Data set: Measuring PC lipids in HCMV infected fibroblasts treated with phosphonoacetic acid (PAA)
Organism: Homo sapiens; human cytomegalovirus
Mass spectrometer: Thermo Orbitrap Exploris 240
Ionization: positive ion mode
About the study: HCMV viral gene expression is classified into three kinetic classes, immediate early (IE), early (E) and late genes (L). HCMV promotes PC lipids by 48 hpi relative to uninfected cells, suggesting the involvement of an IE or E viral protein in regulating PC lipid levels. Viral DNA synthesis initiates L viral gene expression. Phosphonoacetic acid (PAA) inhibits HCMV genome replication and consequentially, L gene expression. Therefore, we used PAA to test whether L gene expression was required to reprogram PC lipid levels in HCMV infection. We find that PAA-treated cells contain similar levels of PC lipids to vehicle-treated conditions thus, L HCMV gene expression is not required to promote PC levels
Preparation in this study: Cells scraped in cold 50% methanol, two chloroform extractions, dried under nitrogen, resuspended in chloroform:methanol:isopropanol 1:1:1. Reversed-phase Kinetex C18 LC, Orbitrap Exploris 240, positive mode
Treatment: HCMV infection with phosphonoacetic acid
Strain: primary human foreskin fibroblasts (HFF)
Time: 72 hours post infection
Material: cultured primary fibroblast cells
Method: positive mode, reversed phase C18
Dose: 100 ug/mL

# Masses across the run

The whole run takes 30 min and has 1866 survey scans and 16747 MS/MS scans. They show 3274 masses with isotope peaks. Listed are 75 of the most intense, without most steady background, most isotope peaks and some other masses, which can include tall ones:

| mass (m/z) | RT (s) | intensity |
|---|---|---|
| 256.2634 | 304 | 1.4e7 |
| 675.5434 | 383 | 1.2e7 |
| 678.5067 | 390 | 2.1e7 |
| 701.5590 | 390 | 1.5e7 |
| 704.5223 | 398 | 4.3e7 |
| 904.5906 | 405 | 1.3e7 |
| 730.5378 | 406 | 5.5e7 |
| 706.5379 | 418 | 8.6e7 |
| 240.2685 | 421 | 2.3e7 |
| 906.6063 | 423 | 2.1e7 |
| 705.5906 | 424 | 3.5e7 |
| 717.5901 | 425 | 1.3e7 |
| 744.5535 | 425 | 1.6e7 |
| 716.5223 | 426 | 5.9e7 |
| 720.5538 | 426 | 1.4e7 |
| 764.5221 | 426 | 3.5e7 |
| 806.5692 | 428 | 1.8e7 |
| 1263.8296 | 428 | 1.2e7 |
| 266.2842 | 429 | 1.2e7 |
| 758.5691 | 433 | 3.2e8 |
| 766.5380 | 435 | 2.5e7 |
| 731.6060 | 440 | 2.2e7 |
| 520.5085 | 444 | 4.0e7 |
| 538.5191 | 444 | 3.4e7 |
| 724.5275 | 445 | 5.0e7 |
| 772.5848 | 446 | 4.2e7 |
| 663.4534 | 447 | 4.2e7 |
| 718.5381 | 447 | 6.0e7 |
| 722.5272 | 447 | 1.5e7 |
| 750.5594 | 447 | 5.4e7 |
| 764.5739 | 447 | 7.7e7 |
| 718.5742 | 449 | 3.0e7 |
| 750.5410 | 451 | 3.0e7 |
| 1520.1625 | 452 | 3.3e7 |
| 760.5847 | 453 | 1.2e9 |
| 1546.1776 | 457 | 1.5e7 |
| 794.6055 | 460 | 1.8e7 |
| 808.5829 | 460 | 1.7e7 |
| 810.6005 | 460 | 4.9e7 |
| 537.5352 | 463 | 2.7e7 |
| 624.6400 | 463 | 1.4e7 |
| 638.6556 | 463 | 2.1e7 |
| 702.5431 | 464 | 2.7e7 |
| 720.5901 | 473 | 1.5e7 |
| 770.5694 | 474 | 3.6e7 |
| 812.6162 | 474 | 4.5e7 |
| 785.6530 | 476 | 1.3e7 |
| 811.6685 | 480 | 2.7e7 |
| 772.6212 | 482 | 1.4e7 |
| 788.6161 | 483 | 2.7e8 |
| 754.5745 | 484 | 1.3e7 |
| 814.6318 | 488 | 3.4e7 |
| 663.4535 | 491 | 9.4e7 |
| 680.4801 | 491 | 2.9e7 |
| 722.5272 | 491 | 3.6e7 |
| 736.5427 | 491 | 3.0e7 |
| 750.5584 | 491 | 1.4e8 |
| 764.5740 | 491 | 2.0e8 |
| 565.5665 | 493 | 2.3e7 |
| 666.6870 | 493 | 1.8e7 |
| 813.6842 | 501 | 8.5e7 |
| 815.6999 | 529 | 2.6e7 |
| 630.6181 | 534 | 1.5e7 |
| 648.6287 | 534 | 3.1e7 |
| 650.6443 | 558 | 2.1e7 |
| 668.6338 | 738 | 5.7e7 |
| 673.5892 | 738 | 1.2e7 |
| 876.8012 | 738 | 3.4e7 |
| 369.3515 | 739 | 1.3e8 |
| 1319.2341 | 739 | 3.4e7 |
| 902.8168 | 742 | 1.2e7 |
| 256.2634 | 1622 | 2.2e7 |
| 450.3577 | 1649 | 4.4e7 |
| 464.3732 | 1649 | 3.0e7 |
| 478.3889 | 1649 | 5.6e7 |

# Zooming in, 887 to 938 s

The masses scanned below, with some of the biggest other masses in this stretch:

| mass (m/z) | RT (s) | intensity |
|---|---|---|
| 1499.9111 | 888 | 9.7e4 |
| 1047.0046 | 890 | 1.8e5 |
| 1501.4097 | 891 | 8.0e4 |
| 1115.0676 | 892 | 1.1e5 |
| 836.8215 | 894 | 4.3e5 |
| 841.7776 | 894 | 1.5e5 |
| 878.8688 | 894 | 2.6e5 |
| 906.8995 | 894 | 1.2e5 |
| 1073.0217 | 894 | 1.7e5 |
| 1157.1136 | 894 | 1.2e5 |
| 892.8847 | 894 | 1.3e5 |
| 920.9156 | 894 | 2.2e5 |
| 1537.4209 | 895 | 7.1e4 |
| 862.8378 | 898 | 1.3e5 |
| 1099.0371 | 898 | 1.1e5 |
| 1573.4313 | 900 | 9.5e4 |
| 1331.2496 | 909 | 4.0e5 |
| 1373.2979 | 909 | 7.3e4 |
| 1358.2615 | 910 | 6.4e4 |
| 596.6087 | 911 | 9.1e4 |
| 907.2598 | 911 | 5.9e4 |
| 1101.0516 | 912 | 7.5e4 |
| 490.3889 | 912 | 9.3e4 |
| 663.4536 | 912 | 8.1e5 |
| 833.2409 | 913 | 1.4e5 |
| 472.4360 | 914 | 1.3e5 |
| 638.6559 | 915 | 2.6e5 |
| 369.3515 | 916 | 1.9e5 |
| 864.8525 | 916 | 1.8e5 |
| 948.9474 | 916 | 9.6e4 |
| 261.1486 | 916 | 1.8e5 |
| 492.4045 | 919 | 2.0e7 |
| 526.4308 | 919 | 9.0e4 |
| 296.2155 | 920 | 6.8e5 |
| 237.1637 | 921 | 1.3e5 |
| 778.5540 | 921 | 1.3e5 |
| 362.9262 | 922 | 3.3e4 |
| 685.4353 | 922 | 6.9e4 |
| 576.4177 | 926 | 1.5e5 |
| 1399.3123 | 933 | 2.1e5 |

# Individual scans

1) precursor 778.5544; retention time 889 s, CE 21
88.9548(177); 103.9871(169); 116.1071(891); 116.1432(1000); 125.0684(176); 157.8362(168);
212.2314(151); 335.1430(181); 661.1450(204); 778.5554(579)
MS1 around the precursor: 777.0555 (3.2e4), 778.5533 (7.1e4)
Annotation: Formula: undetermined. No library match.

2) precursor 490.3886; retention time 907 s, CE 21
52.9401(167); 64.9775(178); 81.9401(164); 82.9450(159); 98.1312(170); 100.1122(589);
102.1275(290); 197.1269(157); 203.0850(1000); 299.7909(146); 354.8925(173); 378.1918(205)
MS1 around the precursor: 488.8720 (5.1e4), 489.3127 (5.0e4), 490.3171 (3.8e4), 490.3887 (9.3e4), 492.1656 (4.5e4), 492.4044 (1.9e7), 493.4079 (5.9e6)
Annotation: Composition C30H52NO4+; not identified further.
Peak formulas, by exact mass: 100.1122 C6H14N+ | 102.1275 C6H16N+ | 203.0850 C16H11+

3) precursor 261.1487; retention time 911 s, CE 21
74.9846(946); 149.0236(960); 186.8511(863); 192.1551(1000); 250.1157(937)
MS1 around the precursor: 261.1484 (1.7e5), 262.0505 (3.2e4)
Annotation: Best ion formula, uncertain: C16H21O3+. A better scan would help confirm this.

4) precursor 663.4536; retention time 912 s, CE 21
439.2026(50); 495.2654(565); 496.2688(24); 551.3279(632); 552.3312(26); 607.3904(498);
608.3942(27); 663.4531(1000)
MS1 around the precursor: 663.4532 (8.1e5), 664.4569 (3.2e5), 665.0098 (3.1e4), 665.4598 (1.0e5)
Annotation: Likely Tris(2,4-di-tert-butylphenyl)phosphate, CC(C)(C)c1ccc(OP(=O)(Oc2ccc(C(C)(C)C)cc2C(C)(C)C)Oc2ccc(C(C)(C)C)cc2C(C)(C)C)c(C(C)(C)C)c1 (C42H63O4P, [M+H]+).
Chance of each structure for C42H63O4P [M+H]+: Tris(2,4-di-tert-butylphenyl)phosphate, CC(C)(C)c1ccc(OP(=O)(Oc2ccc(C(C)(C)C)cc2C(C)(C)C)Oc2ccc(C(C)(C)C)cc2C(C)(C)C)c(C(C)(C)C)c1, p=0.81 | not listed, p=0.19
Peak formulas, by exact mass: 439.2026 C26H32O4P+ | 495.2654 C30H40O4P+ | 551.3279 C34H48O4P+ | 607.3904 C38H56O4P+ | 663.4531 precursor

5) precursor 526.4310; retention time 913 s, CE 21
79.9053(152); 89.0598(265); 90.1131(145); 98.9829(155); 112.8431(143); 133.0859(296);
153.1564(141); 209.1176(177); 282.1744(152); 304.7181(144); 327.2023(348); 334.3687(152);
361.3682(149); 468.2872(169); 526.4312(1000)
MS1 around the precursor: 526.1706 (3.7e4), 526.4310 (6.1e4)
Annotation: Composition C27H60NO8+; not identified further. A better scan would help confirm this.

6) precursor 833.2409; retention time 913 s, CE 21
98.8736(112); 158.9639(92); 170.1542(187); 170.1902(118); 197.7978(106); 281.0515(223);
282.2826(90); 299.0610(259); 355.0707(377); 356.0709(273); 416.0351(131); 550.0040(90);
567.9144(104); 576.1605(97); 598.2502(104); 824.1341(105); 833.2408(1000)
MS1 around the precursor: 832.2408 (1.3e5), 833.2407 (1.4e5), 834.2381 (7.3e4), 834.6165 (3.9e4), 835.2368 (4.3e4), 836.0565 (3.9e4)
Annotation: Formula: undetermined. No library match.

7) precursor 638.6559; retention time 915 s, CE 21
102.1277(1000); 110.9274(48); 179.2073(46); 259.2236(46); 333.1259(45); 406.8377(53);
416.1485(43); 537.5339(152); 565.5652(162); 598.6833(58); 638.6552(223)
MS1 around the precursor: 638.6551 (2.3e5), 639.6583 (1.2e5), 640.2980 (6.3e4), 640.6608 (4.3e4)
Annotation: Tentative formulas, best first: C40H84N3O2+, score 0.32. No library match.

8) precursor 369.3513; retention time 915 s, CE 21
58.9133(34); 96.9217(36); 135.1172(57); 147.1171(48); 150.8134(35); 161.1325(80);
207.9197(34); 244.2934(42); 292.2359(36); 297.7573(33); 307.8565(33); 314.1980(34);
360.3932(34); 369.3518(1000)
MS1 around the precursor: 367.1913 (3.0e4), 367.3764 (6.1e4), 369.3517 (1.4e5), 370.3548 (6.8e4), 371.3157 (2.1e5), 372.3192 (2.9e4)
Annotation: Composition C27H45+; not identified further. A better scan would help confirm this.

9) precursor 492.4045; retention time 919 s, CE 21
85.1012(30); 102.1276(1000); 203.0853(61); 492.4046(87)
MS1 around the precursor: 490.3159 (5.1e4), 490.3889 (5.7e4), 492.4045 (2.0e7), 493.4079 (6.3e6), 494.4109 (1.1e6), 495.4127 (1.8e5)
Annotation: Best ion formula, uncertain: C30H54NO4+.
Peak formulas, by exact mass: 102.1276 C6H16N+ | 492.4046 precursor

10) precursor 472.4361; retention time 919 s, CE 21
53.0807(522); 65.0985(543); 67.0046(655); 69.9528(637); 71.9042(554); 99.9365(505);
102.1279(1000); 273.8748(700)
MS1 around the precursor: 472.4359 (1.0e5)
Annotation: Best ion formula, uncertain: C28H58NO4+. A better scan would help confirm this. Much of the strong signal is not assigned to this ion.

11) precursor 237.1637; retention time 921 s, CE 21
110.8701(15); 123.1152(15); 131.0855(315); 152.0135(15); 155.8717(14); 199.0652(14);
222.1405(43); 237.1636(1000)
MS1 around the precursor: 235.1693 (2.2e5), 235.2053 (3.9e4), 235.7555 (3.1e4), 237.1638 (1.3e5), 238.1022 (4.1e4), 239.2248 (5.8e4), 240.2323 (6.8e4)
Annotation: Best ion formula, uncertain: C18H21+.
Peak formulas, by exact mass: 131.0855 C10H11+ | 222.1405 C17H18+• | 237.1636 precursor

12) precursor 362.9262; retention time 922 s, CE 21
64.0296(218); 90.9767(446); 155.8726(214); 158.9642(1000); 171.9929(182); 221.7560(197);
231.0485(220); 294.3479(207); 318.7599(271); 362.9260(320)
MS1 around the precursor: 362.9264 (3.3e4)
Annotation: Likely salt cluster ion.

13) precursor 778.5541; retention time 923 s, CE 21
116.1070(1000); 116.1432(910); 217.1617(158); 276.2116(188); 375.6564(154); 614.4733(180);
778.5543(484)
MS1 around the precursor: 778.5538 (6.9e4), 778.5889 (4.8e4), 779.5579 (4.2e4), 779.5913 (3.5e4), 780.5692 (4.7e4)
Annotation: Formula: undetermined. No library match.

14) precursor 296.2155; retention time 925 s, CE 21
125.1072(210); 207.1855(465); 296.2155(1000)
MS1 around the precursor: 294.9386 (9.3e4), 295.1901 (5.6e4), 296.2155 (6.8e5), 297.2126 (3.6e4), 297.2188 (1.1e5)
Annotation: Best ion formula, uncertain: C16H30N3S+. A better scan would help confirm this.
Peak formulas, by exact mass: 125.1072 C7H13N2+ | 207.1855 C13H23N2+ | 296.2155 precursor

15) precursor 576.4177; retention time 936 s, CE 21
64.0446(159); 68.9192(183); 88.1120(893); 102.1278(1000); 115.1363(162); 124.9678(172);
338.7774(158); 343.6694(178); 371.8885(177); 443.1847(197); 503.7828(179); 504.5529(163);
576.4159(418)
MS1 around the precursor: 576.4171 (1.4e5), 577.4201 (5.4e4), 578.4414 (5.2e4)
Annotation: Tentative formulas, best first: C34H59NO4P+, score 0.12. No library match.

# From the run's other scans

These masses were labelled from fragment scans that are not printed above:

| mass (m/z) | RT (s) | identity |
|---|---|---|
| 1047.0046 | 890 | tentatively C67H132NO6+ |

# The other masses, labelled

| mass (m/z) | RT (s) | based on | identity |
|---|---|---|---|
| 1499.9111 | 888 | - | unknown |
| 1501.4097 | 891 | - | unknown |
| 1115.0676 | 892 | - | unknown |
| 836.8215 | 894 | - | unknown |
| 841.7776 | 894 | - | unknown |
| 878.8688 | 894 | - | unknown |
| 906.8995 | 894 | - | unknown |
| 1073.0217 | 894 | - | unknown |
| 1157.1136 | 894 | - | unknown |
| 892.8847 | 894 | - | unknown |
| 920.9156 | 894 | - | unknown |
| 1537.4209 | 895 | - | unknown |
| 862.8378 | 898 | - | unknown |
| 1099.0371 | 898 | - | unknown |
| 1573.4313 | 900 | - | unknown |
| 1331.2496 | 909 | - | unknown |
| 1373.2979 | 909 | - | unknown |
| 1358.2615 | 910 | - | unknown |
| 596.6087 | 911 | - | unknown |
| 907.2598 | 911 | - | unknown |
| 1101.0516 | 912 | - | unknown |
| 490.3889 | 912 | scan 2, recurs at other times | C30H52NO4+ (perhaps background, or a peak's tail) |
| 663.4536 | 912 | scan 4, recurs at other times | likely Tris(2,4-di-tert-butylphenyl)phosphate, C42H63O4P [M+H]+, usually a lab contaminant (perhaps background, or a peak's tail) |
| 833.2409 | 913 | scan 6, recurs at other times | unknown (perhaps background, or a peak's tail) |
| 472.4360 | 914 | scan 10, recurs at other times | tentatively C28H58NO4+ (the spectrum may be mixed) (perhaps background, or a peak's tail) |
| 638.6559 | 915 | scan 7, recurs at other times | unknown (perhaps background, or a peak's tail) |
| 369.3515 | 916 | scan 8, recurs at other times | probably C27H45+ (perhaps background, or a peak's tail) |
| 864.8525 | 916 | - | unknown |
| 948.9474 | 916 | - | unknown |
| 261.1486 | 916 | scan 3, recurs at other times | tentatively C16H21O3+ (perhaps background, or a peak's tail) |
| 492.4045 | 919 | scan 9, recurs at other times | tentatively C30H54NO4+ (perhaps background, or a peak's tail) |
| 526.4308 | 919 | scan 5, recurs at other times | probably C27H60NO8+ (perhaps background, or a peak's tail) |
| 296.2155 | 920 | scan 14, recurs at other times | tentatively C16H30N3S+ (perhaps background, or a peak's tail) |
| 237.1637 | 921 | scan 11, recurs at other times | tentatively C18H21+ (perhaps background, or a peak's tail) |
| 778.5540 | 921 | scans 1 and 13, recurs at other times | unknown (perhaps background, or a peak's tail) |
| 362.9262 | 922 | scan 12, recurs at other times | probably a salt cluster ion (perhaps background, or a peak's tail) |
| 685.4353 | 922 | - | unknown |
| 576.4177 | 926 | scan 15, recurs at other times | unknown (perhaps background, or a peak's tail) |
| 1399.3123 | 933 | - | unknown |